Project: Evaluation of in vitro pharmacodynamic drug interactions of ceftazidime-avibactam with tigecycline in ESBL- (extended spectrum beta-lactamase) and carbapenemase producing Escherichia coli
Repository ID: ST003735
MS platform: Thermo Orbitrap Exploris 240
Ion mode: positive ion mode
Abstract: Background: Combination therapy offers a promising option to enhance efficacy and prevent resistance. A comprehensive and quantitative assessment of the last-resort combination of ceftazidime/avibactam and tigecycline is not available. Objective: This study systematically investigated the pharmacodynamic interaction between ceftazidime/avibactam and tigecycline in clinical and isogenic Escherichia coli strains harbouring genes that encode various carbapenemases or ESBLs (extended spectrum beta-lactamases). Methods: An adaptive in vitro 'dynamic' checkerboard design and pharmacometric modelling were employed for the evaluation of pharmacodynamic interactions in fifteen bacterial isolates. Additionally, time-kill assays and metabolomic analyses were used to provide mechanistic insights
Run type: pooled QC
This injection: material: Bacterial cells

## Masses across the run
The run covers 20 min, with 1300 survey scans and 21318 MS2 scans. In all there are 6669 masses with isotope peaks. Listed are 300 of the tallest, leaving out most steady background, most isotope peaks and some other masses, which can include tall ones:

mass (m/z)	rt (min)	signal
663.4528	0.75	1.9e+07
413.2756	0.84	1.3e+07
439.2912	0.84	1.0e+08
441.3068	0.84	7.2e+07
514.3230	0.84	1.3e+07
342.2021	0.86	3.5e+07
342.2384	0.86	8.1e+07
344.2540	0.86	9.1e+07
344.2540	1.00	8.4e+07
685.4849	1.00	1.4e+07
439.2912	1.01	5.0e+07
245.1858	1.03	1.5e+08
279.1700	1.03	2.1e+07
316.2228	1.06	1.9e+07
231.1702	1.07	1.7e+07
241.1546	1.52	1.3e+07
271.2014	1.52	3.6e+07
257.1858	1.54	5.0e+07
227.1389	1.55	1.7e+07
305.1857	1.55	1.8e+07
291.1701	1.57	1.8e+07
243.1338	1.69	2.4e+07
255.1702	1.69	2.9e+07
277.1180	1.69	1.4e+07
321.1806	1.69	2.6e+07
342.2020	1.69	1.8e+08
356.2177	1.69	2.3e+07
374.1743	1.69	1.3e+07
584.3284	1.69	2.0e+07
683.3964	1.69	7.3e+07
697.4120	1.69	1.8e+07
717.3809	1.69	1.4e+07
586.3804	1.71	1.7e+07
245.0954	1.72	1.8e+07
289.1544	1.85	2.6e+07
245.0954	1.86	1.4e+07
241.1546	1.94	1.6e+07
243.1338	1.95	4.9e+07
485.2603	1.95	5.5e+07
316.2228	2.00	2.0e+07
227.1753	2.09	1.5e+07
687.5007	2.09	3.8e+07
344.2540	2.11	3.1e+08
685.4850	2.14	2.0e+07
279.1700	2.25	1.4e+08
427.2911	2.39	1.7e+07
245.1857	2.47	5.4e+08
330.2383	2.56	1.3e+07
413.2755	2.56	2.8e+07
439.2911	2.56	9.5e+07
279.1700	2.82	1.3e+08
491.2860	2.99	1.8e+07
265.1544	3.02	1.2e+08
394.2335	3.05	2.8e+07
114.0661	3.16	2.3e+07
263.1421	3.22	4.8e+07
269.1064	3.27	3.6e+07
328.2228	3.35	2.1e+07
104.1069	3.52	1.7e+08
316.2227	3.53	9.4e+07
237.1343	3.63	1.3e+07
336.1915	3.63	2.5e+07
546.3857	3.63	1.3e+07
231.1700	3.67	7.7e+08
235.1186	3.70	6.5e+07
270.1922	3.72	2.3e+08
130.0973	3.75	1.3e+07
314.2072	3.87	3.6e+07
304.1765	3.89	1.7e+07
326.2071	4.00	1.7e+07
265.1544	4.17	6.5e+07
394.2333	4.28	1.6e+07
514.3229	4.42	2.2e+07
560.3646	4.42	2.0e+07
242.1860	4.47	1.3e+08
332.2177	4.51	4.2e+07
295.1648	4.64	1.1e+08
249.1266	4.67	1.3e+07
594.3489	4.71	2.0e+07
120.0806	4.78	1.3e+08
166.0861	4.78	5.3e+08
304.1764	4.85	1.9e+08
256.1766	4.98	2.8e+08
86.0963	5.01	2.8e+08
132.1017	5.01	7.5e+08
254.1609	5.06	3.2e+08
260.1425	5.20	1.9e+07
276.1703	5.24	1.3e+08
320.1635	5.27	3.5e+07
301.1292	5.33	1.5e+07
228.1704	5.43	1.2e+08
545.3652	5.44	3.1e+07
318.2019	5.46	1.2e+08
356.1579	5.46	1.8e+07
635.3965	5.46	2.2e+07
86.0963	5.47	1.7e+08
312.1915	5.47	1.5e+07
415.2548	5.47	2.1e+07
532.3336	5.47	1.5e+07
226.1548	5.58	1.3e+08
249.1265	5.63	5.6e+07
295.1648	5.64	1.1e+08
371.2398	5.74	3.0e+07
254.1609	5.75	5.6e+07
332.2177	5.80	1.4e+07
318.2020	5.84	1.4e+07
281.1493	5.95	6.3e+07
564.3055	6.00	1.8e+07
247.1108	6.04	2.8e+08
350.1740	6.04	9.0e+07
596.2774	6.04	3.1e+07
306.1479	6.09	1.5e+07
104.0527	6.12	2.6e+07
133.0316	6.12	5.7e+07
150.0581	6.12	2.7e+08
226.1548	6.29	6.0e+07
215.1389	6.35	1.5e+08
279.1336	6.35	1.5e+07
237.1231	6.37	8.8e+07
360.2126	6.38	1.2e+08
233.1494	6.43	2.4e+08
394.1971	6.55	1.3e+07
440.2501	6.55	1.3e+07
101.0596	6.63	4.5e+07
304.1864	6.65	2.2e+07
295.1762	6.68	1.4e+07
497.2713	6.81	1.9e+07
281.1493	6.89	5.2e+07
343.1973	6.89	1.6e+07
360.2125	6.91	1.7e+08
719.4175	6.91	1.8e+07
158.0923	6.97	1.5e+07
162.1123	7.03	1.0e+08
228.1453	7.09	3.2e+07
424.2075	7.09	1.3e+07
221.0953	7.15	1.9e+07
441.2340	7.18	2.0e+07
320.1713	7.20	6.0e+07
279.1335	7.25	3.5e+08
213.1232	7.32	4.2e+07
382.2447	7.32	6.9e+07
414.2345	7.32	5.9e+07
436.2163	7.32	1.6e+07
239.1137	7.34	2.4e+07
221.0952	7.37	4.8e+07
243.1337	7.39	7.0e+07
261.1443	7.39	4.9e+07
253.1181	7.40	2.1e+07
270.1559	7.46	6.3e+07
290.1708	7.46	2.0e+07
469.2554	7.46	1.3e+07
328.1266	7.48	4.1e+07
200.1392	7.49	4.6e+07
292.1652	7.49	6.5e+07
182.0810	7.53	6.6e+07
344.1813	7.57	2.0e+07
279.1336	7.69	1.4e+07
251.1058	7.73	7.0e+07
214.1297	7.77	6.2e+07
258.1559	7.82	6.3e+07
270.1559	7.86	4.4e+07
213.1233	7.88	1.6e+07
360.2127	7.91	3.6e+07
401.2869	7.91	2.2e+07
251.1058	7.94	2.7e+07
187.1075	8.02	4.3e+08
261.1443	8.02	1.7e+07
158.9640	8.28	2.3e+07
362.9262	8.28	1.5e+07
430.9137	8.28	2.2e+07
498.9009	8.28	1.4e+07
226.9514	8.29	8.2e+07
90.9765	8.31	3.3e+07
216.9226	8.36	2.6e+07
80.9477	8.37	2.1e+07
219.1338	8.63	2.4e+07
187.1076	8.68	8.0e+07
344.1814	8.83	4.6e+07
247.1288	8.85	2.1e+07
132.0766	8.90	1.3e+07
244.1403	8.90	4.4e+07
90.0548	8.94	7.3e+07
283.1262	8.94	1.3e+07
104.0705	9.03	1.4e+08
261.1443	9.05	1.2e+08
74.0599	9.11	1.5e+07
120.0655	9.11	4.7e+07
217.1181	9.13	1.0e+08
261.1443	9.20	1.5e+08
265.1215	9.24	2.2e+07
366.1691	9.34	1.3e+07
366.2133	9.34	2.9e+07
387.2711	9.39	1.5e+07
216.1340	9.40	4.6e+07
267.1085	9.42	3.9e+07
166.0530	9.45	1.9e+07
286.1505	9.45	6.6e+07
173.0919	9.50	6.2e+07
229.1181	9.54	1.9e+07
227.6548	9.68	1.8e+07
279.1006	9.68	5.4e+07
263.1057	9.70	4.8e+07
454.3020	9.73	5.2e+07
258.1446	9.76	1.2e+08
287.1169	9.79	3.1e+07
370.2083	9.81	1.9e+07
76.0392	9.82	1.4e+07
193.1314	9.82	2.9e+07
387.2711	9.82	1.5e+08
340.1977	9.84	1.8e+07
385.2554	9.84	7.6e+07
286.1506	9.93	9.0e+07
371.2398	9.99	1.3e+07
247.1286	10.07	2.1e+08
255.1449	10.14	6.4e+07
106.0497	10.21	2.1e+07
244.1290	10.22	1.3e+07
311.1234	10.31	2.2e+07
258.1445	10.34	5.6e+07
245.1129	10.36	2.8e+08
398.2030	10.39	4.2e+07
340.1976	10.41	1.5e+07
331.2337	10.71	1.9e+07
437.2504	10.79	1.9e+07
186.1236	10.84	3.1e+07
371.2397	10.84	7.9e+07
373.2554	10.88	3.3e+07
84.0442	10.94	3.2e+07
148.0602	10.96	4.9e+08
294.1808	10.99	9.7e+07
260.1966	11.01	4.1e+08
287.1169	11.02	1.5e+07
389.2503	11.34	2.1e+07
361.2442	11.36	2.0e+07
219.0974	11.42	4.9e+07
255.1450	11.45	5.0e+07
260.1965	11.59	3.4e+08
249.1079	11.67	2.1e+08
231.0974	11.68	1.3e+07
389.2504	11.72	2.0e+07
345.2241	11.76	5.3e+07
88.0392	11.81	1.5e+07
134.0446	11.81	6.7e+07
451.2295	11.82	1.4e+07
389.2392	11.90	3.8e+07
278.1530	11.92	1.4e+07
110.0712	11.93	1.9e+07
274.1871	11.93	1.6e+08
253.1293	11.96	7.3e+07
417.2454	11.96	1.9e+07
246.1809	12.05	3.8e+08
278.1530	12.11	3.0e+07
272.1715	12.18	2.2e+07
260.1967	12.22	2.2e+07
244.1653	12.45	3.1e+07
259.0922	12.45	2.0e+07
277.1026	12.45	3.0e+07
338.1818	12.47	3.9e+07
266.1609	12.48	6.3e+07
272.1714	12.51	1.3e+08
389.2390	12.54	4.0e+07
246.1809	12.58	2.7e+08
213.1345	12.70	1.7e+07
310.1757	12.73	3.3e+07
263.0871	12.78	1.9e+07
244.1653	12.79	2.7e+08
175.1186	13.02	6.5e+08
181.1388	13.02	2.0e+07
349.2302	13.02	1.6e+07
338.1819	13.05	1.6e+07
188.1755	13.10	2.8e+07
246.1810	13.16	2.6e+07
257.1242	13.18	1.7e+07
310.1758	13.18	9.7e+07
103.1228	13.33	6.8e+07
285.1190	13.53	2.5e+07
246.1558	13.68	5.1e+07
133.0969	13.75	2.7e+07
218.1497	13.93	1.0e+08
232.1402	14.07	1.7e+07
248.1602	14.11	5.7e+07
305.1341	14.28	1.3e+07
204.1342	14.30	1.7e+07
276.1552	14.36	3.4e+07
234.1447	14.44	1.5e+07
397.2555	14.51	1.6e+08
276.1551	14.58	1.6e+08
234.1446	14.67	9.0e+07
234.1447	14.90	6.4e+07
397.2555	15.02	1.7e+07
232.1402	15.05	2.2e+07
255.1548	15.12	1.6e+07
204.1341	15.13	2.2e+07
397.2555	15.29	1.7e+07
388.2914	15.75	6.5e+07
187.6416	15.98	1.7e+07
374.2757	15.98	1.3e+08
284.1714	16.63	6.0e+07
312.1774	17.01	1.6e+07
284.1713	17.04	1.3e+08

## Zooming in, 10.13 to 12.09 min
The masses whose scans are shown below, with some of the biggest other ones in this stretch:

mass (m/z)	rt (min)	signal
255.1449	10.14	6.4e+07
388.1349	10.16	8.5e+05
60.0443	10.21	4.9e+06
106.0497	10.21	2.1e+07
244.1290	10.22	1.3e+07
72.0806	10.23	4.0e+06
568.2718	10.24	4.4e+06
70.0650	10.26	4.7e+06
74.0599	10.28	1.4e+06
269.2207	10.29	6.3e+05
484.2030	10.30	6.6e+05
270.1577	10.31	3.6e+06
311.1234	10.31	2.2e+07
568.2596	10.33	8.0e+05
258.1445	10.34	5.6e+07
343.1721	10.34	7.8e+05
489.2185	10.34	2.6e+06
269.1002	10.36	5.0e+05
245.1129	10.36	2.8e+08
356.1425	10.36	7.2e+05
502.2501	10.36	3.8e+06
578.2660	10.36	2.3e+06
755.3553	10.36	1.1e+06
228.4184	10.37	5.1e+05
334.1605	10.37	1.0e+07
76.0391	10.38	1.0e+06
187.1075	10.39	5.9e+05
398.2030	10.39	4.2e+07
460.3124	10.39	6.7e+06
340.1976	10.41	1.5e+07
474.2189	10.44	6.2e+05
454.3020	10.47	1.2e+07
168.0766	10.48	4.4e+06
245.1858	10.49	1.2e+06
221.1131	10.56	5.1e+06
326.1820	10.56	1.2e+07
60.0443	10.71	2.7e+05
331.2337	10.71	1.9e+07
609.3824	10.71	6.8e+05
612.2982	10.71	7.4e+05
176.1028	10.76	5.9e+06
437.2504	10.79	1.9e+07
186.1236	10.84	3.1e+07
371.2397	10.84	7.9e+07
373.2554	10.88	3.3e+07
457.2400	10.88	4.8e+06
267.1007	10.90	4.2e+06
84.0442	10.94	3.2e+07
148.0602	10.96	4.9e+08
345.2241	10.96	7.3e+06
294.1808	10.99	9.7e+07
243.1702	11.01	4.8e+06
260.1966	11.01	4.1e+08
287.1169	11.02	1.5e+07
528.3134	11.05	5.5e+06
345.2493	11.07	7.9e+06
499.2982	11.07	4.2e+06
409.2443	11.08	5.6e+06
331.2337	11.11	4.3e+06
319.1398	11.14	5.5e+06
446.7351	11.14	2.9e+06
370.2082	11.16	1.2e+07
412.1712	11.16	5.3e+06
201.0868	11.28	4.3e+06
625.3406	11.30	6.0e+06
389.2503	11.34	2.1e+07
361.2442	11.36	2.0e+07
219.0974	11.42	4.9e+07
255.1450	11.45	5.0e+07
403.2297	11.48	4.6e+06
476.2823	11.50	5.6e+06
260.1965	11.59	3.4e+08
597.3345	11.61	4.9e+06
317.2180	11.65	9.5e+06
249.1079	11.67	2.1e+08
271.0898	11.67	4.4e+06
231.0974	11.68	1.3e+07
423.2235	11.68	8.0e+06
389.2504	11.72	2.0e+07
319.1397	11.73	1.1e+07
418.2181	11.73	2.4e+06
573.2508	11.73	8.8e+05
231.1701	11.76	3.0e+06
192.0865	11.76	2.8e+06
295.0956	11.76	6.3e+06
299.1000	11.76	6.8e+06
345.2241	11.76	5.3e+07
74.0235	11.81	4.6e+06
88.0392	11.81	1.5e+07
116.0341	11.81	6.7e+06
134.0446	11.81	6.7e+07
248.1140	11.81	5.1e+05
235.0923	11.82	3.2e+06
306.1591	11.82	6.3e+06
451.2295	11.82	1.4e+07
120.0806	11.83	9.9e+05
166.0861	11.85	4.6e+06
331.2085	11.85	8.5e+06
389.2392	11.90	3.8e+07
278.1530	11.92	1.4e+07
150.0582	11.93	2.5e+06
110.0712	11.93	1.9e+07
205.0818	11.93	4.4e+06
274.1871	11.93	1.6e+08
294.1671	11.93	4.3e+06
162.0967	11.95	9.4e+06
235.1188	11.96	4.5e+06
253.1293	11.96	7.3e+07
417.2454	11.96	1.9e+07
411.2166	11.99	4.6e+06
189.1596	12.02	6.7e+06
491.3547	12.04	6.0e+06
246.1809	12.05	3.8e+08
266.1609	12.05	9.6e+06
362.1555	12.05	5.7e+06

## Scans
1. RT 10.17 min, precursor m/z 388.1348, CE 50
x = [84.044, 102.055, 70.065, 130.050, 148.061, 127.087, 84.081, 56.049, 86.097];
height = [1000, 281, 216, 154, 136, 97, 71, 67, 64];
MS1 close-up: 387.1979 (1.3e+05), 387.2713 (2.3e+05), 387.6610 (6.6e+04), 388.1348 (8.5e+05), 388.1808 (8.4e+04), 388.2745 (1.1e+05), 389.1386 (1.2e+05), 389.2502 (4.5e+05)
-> Best ion formula, uncertain: C15H22N3O9+.
Annotated peaks:
56.049 C3H6N+
70.065 C4H8N+
84.044 C4H6NO+
84.081 C5H10N+
86.097 C5H12N+
102.055 C4H8NO2+
127.087 C6H11N2O+
130.050 C5H8NO3+
148.061 C5H10NO4+

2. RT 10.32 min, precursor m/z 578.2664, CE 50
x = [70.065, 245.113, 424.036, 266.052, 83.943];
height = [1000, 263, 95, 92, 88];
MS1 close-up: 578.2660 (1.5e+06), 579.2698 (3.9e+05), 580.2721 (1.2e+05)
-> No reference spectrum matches. Formula: undetermined. Fragments with one fitting formula: 70.065 C4H8N+.

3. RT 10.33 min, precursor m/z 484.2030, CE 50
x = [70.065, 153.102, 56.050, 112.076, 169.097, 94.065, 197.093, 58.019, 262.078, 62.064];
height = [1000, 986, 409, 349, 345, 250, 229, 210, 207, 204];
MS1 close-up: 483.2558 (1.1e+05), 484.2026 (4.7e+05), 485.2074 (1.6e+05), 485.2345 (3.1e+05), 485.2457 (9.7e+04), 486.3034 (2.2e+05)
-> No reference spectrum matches. Formula: undetermined. Fragments with one fitting formula: 169.097 C8H13N2O2+, 153.102 C8H13N2O+, 112.076 C6H10NO+, 94.065 C6H8N+, 70.065 C4H8N+, 56.050 C3H6N+.

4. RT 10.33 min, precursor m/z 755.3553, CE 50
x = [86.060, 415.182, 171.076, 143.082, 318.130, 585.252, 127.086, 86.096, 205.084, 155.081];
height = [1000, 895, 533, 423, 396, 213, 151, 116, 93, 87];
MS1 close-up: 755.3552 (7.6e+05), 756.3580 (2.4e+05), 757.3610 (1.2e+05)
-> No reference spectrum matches. Formula: undetermined. Fragments with one fitting formula: 171.076 C7H11N2O3+, 143.082 C6H11N2O2+, 127.086 C6H11N2O+, 86.096 C5H12N+, 86.060 C4H8NO+.

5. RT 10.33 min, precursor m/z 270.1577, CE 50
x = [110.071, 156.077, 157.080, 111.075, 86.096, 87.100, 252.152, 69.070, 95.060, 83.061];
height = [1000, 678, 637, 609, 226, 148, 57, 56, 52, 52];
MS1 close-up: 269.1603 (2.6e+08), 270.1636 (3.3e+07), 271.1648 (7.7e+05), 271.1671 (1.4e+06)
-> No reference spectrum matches. Formula: undetermined. Fragments with one fitting formula: 156.077 C6H10N3O2+, 110.071 C5H8N3+, 95.060 C5H7N2+, 86.096 C5H12N+, 83.061 C4H7N2+, 69.070 C5H9+. The spectrum may be mixed.

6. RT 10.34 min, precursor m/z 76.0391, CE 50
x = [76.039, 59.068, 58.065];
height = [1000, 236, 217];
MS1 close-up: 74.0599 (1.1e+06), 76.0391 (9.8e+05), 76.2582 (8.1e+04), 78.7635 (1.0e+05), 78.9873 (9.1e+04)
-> Best ion formula, uncertain: C2H6NO2+.

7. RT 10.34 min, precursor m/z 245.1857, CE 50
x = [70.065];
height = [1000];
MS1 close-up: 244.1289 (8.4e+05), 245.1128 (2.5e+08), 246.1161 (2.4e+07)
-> Ion C12H25N2O3+, likely [M+H]+ of C12H24N2O3; structure open. A better scan would help confirm this. The spectrum may be mixed.
Annotated peaks:
70.065 C4H8N+

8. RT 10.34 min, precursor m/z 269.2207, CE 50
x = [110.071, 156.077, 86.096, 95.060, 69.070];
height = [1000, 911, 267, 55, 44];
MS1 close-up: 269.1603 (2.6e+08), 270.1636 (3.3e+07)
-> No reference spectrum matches. Formula: undetermined. Fragments with one fitting formula: 95.060 C5H7N2+, 86.096 C5H12N+. The spectrum may be mixed.

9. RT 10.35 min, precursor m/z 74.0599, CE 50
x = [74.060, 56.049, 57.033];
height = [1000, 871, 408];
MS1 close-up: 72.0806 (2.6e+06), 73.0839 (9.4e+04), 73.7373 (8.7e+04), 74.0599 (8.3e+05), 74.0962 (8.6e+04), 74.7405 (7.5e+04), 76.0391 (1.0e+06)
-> Ion C3H8NO+, likely [M+H]+ of C3H7NO; structure open.
Annotated peaks:
56.049 C3H6N+
57.033 C3H5O+
74.060 C3H8NO+ precursor
Candidates for C3H7NO [M+H]+, with the chance of each:
Aminoacetone, CC(=O)CN (0.39)
Propanamide, CCC(N)=O (0.09)
2-aminoprop-2-en-1-ol, C=C(N)CO (0.03)
something else (0.49)

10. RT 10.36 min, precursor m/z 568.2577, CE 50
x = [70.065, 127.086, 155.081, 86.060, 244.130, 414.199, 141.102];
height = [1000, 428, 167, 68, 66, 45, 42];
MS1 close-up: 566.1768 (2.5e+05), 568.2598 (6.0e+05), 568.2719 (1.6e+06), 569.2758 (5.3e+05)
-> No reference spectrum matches. Formula: undetermined. Fragments with one fitting formula: 155.081 C7H11N2O2+, 127.086 C6H11N2O+, 86.060 C4H8NO+, 70.065 C4H8N+. The spectrum may be mixed.

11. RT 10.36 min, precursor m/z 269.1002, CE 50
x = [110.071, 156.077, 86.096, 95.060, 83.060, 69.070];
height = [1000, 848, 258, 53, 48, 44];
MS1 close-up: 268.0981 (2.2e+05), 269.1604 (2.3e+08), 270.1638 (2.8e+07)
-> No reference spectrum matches. Formula: undetermined. Fragments with one fitting formula: 156.077 C6H10N3O2+, 110.071 C5H8N3+, 95.060 C5H7N2+, 86.096 C5H12N+. The spectrum may be mixed.

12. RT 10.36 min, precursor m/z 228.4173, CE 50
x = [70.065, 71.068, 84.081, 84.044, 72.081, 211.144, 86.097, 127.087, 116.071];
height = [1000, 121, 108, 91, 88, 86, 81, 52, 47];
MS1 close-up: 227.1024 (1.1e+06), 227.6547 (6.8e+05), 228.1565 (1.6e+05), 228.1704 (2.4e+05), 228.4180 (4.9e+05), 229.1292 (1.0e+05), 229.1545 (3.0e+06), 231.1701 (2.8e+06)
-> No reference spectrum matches. Formula: undetermined.

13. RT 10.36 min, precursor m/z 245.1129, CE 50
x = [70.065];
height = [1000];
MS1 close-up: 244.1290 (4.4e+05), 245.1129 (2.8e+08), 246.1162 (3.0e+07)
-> Ion C10H17N2O5+, likely [M+H]+ of C10H16N2O5; structure open. A better scan would help confirm this.
Annotated peaks:
70.065 C4H8N+
Candidates, with the chance of each:
Prolylglutamic acid, O=C(O)CCC(NC(=O)C1CCCN1)C(=O)O as [M+H]+ (0.25)
CC(CO)C(N)C(=O)NC(CCC(=O)O)C(=O)O as [M+H-H2O]+ (in silico) (0.03)
something else (0.72)

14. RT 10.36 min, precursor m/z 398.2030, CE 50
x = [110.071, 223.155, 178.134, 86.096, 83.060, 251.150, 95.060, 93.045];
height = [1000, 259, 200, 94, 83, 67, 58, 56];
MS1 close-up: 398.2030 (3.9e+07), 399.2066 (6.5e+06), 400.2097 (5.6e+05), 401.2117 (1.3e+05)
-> Tentatively CCC(C)C(NC(=O)C(N)Cc1cnc[nH]1)C(=O)NC(CCC(=O)O)C(=O)O or a related isomer (C17H27N5O6, [M+H]+).
Annotated peaks:
83.060 C4H7N2+
86.096 C5H12N+
93.045 C5H5N2+
95.060 C5H7N2+
110.071 C5H8N3+
178.134 C10H16N3+
223.155 C11H19N4O+
251.150 C12H19N4O2+
Candidates for C17H27N5O6 [M+H]+, with the chance of each:
CCC(C)C(NC(=O)C(N)Cc1cnc[nH]1)C(=O)NC(CCC(=O)O)C(=O)O (0.40)
CC(C)CC(NC(=O)C(N)Cc1cnc[nH]1)C(=O)NC(CCC(=O)O)C(=O)O (0.08)
something else (0.52)

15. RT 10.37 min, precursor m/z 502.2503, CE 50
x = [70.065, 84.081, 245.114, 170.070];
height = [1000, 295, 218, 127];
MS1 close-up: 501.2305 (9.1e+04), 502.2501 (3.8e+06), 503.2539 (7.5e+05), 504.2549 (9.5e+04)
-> Best ion formula, uncertain: C21H36N5O9+.
Annotated peaks:
70.065 C4H8N+
84.081 C5H10N+
245.114 C10H17N2O5+

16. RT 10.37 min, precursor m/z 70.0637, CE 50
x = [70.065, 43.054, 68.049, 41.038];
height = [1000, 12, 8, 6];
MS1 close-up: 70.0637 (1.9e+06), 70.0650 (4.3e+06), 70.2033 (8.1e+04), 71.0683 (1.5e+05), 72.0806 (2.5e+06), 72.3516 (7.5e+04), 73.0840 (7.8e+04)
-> Best ion formula, uncertain: C4H8N+.
Annotated peaks:
41.038 C3H5+
43.054 C3H7+
70.065 C4H8N+ precursor

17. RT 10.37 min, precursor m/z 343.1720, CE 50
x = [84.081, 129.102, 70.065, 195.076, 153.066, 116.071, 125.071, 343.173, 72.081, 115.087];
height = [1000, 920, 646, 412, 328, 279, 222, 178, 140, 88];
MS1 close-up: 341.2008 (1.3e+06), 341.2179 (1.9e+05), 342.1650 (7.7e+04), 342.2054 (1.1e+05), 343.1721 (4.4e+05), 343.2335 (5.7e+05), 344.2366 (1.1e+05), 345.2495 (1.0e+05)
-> Best ion formula, uncertain: C13H23N6O5+. The call may need more than this one scan. The spectrum may be mixed.
Annotated peaks:
70.065 C4H8N+
72.081 C4H10N+
84.081 C5H10N+
115.087 C5H11N2O+
116.071 C5H10NO2+
125.071 C6H9N2O+
129.102 C6H13N2O+
153.066 C7H9N2O2+
195.076 C9H11N2O3+
343.173 C13H23N6O5+ precursor

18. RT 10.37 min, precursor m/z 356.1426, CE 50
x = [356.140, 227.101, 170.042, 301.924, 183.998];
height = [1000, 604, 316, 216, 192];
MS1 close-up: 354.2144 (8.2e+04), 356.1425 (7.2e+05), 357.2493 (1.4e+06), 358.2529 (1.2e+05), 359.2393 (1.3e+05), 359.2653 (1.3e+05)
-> Composition C13H23N3NaO7+; not identified further. A better scan would help confirm this.

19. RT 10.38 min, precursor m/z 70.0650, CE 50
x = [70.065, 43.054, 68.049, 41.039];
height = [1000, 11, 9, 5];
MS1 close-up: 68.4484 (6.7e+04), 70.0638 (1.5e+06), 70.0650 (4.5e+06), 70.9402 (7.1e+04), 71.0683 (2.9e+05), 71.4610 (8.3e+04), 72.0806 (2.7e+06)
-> Composition C4H8N+; not identified further. May be an in-source fragment.
Annotated peaks:
41.039 C3H5+
43.054 C3H7+
70.065 C4H8N+ precursor

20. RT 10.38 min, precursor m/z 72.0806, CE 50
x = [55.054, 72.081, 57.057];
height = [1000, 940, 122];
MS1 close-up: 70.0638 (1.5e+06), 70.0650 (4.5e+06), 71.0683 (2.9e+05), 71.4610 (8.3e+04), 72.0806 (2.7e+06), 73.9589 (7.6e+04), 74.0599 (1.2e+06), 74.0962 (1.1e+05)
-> Composition C4H10N+; not identified further. May be an in-source fragment.
Annotated peaks:
55.054 C4H7+
72.081 C4H10N+ precursor

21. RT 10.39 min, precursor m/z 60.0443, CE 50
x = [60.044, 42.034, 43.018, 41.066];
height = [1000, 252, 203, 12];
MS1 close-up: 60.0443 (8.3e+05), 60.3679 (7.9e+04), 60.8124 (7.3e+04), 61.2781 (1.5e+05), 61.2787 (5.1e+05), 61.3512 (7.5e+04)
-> Composition C2H6NO+; not identified further. May be an in-source fragment.
Annotated peaks:
42.034 C2H4N+
43.018 C2H3O+
60.044 C2H6NO+ precursor

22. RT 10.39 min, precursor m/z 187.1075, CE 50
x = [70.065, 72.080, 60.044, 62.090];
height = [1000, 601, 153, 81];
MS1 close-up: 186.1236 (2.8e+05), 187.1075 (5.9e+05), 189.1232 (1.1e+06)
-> Tentatively Alanyl-proline, CC(N)C(=O)N1CCCC1C(=O)O or a related isomer (C8H14N2O3, [M+H]+).
Annotated peaks:
60.044 C2H6NO+
70.065 C4H8N+
72.080 C4H10N+

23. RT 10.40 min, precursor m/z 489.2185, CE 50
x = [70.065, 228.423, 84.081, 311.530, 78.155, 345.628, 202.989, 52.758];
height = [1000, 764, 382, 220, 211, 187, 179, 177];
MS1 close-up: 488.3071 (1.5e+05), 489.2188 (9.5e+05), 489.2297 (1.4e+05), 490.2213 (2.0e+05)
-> Appears at about the same time as scan 13, and together they fit one molecule, C10H16N2O5, as [M+H]+ there and [2M+H]+ here. That would make the ion C20H33N4O10+.

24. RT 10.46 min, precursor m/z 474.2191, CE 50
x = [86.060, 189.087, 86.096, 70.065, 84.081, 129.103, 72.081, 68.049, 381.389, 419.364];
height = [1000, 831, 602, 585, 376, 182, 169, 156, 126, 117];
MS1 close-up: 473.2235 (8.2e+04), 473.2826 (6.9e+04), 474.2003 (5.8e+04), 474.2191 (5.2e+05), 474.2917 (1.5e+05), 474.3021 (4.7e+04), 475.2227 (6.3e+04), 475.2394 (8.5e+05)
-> Ion C19H32N5O9+, likely [M+H]+ of C19H31N5O9; structure open.
Annotated peaks:
68.049 C4H6N+
70.065 C4H8N+
72.081 C4H10N+
84.081 C5H10N+
86.060 C4H8NO+
86.096 C5H12N+
129.103 C6H13N2O+
189.087 C7H13N2O4+

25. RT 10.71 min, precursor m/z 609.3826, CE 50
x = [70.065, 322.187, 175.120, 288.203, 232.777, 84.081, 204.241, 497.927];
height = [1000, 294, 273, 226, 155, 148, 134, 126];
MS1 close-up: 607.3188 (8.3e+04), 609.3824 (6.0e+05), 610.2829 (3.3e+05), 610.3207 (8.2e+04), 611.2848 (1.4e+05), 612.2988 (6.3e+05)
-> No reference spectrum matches. Formula: undetermined. Fragments with one fitting formula: 84.081 C5H10N+, 70.065 C4H8N+.

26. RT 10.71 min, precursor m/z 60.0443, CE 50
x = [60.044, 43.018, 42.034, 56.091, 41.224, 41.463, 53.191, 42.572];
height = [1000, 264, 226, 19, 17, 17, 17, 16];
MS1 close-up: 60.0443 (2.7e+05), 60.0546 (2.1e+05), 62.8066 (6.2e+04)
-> Composition C2H6NO+; not identified further. May be an in-source fragment.
Annotated peaks:
42.034 C2H4N+
43.018 C2H3O+
60.044 C2H6NO+ precursor

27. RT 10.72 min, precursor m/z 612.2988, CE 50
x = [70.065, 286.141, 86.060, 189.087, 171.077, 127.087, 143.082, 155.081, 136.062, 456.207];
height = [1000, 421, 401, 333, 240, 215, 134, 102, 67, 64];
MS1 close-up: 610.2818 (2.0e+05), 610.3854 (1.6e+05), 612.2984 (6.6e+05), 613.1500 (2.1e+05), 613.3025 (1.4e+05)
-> Best ion formula, uncertain: C26H42N7O10+.
Annotated peaks:
70.065 C4H8N+
86.060 C4H8NO+
127.087 C6H11N2O+
136.062 C5H6N5+
143.082 C6H11N2O2+
155.081 C7H11N2O2+
171.077 C7H11N2O3+
189.087 C7H13N2O4+
286.141 C13H16N7O+

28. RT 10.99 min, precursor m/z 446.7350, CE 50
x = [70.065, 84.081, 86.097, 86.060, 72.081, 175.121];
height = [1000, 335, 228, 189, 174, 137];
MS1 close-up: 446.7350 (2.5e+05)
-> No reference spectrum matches. Formula: undetermined. Fragments with one fitting formula: 86.097 C5H12N+, 86.060 C4H8NO+, 84.081 C5H10N+, 72.081 C4H10N+, 70.065 C4H8N+.

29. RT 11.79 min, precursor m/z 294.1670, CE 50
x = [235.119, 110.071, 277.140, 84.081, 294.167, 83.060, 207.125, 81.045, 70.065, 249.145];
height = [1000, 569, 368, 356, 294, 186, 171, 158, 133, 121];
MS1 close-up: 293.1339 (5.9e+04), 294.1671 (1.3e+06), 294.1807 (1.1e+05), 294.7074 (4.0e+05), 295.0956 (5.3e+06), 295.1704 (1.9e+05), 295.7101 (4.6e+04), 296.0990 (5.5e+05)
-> Ion C12H20N7O2+, likely [M+H]+ of C12H19N7O2; structure open.
Annotated peaks:
70.065 C4H8N+
81.045 C4H5N2+
83.060 C4H7N2+
84.081 C5H10N+
110.071 C5H8N3+
207.125 C10H15N4O+
235.119 C11H15N4O2+
249.145 C11H17N6O+
277.140 C12H17N6O2+
294.167 C12H20N7O2+ precursor

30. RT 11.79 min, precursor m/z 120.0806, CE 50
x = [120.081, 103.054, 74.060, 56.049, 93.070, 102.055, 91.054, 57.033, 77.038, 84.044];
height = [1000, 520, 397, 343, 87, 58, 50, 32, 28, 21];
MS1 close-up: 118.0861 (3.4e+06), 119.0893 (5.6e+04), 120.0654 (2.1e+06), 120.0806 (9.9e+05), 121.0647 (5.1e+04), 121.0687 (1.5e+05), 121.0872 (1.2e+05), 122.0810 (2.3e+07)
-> Composition C8H10N+; not identified further. May be an in-source fragment.
Annotated peaks:
56.049 C3H6N+
77.038 C6H5+
91.054 C7H7+
93.070 C7H9+
103.054 C8H7+
120.081 C8H10N+ precursor

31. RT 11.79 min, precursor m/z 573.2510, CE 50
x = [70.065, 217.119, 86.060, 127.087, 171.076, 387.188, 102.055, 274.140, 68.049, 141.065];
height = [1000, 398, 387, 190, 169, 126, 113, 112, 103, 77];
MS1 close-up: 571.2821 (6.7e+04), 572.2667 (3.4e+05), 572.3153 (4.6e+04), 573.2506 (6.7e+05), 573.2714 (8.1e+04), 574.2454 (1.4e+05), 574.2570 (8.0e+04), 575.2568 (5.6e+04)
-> Ion C23H37N6O11+, likely [M+H]+ of C23H36N6O11; structure open.
Annotated peaks:
68.049 C4H6N+
70.065 C4H8N+
86.060 C4H8NO+
102.055 C4H8NO2+
127.087 C6H11N2O+
141.065 C6H9N2O2+
171.076 C7H11N2O3+
274.140 C11H20N3O5+
387.188 C16H27N4O7+

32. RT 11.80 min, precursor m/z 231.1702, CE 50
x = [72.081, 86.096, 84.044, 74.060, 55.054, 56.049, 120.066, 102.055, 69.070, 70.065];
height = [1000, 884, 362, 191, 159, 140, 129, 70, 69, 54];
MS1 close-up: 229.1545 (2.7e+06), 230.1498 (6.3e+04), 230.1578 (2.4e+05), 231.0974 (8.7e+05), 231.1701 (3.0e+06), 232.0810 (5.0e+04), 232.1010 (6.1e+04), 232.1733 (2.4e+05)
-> Ion C11H23N2O3+, likely [M+H]+ of C11H22N2O3; structure open.
Annotated peaks:
55.054 C4H7+
56.049 C3H6N+
69.070 C5H9+
70.065 C4H8N+
72.081 C4H10N+
74.060 C3H8NO+
84.044 C4H6NO+
86.096 C5H12N+
102.055 C4H8NO2+
120.066 C4H10NO3+

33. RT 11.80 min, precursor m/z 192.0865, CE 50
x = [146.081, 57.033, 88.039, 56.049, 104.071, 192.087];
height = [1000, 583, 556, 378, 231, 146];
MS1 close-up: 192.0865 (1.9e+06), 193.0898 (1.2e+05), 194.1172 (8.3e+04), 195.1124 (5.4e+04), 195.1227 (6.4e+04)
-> Ion C7H14NO5+, likely [M+H]+ of C7H13NO5; structure open.
Annotated peaks:
56.049 C3H6N+
57.033 C3H5O+
88.039 C3H6NO2+
104.071 C4H10NO2+
146.081 C6H12NO3+
192.087 C7H14NO5+ precursor
Candidates for C7H13NO5 [M+H]+, with the chance of each:
CC1(C(=O)O)NC(CO)(CO)CO1 (0.34)
something else (0.66)

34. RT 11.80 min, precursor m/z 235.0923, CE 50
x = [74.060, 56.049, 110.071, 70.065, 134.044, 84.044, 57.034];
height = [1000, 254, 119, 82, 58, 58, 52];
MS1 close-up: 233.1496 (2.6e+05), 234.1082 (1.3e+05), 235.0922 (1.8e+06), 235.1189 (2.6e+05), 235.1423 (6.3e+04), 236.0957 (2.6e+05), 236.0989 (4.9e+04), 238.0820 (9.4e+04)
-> Ion C8H15N2O6+, likely [M+H]+ of C8H14N2O6; structure open.
Annotated peaks:
56.049 C3H6N+
57.034 C3H5O+
70.065 C4H8N+
74.060 C3H8NO+
84.044 C4H6NO+
134.044 C4H8NO4+
Candidates for C8H14N2O6 [M+H]+, with the chance of each:
Thr-Asp, CC(O)C(N)C(=O)NC(CC(=O)O)C(=O)O (0.43)
something else (0.57)

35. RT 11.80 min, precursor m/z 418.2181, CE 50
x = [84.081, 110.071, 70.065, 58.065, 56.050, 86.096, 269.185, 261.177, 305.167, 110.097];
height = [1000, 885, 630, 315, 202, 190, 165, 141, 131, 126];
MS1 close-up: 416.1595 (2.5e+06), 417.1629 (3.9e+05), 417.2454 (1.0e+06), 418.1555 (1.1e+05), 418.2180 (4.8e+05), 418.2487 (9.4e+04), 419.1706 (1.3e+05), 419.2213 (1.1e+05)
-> Formula only (level 4): C18H31N3O8, [M+H]+.
Annotated peaks:
56.050 C3H6N+
58.065 C3H8N+
70.065 C4H8N+
84.081 C5H10N+
86.096 C5H12N+
110.071 C5H8N3+
110.097 C7H12N+
269.185 C14H25N2O3+

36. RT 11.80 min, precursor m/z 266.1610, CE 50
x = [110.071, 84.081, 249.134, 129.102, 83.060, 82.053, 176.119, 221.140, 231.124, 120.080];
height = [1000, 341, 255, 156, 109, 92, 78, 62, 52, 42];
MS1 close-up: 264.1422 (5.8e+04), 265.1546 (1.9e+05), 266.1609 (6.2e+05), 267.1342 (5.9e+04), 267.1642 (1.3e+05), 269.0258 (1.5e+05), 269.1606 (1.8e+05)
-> Ion C12H20N5O2+, likely [M+H]+ of C12H19N5O2; structure open. Class: Carboxylic acids and derivatives.
Annotated peaks:
83.060 C4H7N2+
84.081 C5H10N+
110.071 C5H8N3+
120.080 C8H10N+
129.102 C6H13N2O+
176.119 C10H14N3+
231.124 C12H15N4O+
249.134 C12H17N4O2+
Candidates for C12H19N5O2 [M+H]+, with the chance of each:
NCCCCC1NC(=O)C(Cc2cnc[nH]2)NC1=O (in silico) (0.15)
something else (0.85)

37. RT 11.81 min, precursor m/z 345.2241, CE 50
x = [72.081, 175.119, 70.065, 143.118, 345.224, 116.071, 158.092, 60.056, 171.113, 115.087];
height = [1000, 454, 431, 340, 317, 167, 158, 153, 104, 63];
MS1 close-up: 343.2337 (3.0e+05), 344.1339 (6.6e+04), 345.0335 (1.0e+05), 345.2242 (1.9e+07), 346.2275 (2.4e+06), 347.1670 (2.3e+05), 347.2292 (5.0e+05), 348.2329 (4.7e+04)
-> Ion C14H29N6O4+, likely [M+H]+ of C14H28N6O4; structure open.
Annotated peaks:
70.065 C4H8N+
72.081 C4H10N+
115.087 C5H11N2O+
116.071 C5H10NO2+
143.118 C7H15N2O+
158.092 C6H12N3O2+
171.113 C8H15N2O2+
175.119 C6H15N4O2+
345.224 C14H29N6O4+ precursor
Candidates for C14H28N6O4 [M+H]+, with the chance of each:
alanylvalylarginine, CC(N)C(=O)NC(C(=O)NC(CCCN=C(N)N)C(=O)O)C(C)C (0.38)
something else (0.62)

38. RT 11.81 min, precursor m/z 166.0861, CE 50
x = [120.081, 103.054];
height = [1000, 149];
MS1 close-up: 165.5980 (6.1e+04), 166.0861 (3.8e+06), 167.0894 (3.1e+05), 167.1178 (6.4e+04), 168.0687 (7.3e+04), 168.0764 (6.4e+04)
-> [M+H]+, C9H11NO2, NC(Cc1ccccc1)C(=O)O, Phenylalanine [level 2].
Annotated peaks:
103.054 C8H7+
120.081 C8H10N+

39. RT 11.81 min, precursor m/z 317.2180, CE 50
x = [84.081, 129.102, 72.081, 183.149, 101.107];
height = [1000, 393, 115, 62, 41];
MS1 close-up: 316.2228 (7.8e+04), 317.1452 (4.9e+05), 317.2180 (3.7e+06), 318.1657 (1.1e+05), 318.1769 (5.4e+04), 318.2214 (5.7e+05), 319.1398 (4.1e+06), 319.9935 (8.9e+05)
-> Ion C14H29N4O4+, likely [M+H]+ of C14H28N4O4; structure open. Class: Polypeptides.
Annotated peaks:
72.081 C4H10N+
84.081 C5H10N+
101.107 C5H13N2+
129.102 C6H13N2O+
183.149 C10H19N2O+

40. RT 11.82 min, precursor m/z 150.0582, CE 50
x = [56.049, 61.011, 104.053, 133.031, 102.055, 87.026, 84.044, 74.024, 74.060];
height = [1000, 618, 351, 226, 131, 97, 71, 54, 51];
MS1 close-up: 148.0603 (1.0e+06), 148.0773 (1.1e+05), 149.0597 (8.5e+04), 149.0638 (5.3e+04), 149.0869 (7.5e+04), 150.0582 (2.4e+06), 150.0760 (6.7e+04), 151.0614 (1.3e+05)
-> Level 2: Methionine | C5H11NO2S | [M+H]+ | CSCCC(N)C(=O)O.
Annotated peaks:
56.049 C3H6N+
61.011 C2H5S+
74.024 C2H4NO2+
74.060 C3H8NO+
84.044 C4H6NO+
87.026 C4H7S+
102.055 C4H8NO2+
104.053 C4H10NS+
133.031 C5H9O2S+

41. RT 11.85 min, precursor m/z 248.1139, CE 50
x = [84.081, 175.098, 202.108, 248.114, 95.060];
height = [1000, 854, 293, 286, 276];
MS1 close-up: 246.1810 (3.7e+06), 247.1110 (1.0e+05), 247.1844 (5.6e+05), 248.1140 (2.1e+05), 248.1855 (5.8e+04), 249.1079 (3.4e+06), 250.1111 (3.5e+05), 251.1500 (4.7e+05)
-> Ion C11H14N5O2+, likely [M+H]+ of C11H13N5O2; structure open.
Annotated peaks:
84.081 C5H10N+
95.060 C5H7N2+
175.098 C9H11N4+
202.108 C10H12N5+
248.114 C11H14N5O2+ precursor

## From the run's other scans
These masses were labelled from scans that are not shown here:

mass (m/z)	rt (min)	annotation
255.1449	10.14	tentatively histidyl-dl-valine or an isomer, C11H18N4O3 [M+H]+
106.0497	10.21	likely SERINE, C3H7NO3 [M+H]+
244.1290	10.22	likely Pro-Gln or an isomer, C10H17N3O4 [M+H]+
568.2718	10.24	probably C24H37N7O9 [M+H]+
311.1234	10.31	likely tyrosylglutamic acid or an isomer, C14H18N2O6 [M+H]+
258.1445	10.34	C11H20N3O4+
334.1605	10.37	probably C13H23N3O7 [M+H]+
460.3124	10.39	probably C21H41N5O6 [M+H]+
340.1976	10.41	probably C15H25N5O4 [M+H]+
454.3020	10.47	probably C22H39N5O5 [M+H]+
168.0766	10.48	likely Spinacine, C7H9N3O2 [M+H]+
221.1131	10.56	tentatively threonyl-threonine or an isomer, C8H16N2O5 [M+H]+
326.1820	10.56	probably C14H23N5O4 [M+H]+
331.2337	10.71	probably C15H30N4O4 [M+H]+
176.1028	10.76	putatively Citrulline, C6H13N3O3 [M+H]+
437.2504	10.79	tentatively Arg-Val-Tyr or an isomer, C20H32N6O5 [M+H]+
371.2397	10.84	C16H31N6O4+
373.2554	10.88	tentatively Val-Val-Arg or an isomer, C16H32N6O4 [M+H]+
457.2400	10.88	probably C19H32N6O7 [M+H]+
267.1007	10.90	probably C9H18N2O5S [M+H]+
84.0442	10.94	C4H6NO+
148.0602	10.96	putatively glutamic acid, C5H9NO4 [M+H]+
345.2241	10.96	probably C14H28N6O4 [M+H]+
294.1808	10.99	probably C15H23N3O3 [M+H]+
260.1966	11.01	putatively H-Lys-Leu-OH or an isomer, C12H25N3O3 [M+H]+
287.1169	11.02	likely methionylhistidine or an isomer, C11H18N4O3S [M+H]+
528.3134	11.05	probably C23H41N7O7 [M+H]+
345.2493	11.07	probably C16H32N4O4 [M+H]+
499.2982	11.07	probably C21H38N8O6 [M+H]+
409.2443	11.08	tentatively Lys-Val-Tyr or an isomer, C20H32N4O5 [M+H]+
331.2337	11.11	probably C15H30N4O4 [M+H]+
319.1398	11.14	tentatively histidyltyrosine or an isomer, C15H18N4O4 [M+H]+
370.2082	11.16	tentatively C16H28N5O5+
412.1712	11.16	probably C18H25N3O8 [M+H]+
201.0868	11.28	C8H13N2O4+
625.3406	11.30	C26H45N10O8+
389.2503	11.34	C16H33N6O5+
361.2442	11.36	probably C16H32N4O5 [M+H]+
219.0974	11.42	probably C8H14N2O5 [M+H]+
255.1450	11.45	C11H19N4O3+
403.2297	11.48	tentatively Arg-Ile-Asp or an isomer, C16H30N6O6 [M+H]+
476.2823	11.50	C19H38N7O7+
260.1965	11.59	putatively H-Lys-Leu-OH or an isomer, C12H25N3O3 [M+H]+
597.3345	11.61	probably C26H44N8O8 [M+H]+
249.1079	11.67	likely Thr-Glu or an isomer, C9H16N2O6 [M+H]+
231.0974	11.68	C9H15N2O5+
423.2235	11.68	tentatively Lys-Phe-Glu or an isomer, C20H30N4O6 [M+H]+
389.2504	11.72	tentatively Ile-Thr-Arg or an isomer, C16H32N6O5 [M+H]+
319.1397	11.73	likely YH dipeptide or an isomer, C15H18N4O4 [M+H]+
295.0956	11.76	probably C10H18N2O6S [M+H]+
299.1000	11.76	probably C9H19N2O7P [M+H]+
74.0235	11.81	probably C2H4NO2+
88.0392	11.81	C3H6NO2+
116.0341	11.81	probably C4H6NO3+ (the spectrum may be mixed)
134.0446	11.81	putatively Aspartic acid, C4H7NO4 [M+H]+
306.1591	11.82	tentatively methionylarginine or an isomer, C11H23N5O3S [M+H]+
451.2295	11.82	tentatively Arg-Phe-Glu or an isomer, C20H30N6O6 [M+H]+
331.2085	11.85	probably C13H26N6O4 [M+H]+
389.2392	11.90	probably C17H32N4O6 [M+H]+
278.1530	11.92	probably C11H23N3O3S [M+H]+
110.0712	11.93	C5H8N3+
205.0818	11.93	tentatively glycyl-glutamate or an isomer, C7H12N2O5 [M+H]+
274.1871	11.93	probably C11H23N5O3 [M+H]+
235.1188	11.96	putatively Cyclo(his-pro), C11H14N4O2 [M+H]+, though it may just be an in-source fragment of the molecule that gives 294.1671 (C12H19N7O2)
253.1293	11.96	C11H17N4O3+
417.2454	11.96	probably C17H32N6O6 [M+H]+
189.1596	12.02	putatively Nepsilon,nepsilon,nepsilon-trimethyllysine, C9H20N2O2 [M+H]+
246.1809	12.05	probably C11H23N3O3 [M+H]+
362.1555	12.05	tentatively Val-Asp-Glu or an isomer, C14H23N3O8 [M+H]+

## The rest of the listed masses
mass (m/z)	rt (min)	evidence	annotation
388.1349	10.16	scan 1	tentatively C15H22N3O9+
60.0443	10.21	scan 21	C2H6NO+
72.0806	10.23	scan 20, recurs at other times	C4H10N+ (perhaps background, or a peak's tail)
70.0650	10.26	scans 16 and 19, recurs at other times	tentatively C4H8N+ (perhaps background, or a peak's tail)
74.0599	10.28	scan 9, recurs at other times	probably C3H7NO [M+H]+ (perhaps background, or a peak's tail)
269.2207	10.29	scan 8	unknown
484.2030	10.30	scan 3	unknown
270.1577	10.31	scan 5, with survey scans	probably an isotope peak of 269.1605
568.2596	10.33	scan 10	unknown
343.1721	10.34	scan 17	tentatively C13H23N6O5+ (the spectrum may be mixed)
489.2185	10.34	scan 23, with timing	probably [2M+H]+ of the molecule that gives 245.1129 (C10H16N2O5)
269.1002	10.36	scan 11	unknown
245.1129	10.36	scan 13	probably C10H16N2O5 [M+H]+
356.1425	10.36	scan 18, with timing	probably [M+Na]+ of the molecule that gives 334.1605 (C13H23N3O7)
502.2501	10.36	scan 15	tentatively C21H36N5O9+
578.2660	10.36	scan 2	unknown
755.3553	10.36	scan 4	unknown
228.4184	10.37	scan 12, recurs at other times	unknown (perhaps background, or a peak's tail)
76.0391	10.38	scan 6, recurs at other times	tentatively C2H6NO2+ (perhaps background, or a peak's tail)
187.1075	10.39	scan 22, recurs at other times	tentatively Alanyl-proline or an isomer, C8H14N2O3 [M+H]+ (perhaps background, or a peak's tail)
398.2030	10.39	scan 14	tentatively CCC(C)C(NC(=O)C(N)Cc1cnc[nH]1)C(=O)NC(CCC(=O)O)C(=O)O or an isomer, C17H27N5O6 [M+H]+
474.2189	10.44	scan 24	probably C19H31N5O9 [M+H]+
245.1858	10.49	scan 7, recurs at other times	probably C12H24N2O3 [M+H]+ (the spectrum may be mixed) (perhaps background, or a peak's tail)
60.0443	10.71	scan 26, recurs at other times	C2H6NO+ (perhaps background, or a peak's tail)
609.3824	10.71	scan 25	unknown
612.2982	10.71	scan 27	tentatively C26H42N7O10+
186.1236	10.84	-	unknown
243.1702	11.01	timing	probably [M+H-NH3]+ of the molecule that gives 260.1966 (putatively H-Lys-Leu-OH or an isomer)
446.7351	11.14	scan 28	unknown
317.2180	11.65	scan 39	probably C14H28N4O4 [M+H]+
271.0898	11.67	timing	probably [M+Na]+ of the molecule that gives 249.1079 (likely Thr-Glu or an isomer)
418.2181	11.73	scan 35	probably C18H31N3O8 [M+H]+
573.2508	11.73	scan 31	probably C23H36N6O11 [M+H]+
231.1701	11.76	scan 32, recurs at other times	probably C11H22N2O3 [M+H]+ (perhaps background, or a peak's tail)
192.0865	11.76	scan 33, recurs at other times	probably C7H13NO5 [M+H]+ (perhaps background, or a peak's tail)
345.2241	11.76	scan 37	probably C14H28N6O4 [M+H]+
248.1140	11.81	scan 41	probably C11H13N5O2 [M+H]+
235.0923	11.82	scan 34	probably C8H14N2O6 [M+H]+
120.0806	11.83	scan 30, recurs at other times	C8H10N+ (perhaps background, or a peak's tail)
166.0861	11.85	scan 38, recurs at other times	putatively Phenylalanine, C9H11NO2 [M+H]+ (perhaps background, or a peak's tail)
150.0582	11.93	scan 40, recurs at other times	putatively Methionine, C5H11NO2S [M+H]+ (perhaps background, or a peak's tail)
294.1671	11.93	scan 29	probably C12H19N7O2 [M+H]+
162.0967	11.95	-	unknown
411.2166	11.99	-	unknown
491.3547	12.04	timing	probably [2M+H]+ of the molecule that gives 246.1809 (C11H23N3O3)
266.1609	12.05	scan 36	probably C12H19N5O2 [M+H]+

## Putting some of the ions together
- At 10.36 min, 2 masses probably come from one molecule, C10H16N2O5: 245.1129 [M+H]+ and 489.2185 [2M+H]+.
- At 10.37 min, 2 masses probably come from one molecule, C13H23N3O7: 334.1605 [M+H]+ and 356.1425 [M+Na]+.
- At 11.01 min, 2 masses probably come from one molecule, putatively H-Lys-Leu-OH or an isomer (C12H25N3O3): 260.1966 [M+H]+ and 243.1702 [M+H-NH3]+.
- At 11.67 min, 2 masses probably come from one molecule, likely Thr-Glu or an isomer (C9H16N2O6): 249.1079 [M+H]+ and 271.0898 [M+Na]+.
- At 12.05 min, 2 masses probably come from one molecule, C11H23N3O3: 246.1809 [M+H]+ and 491.3547 [2M+H]+.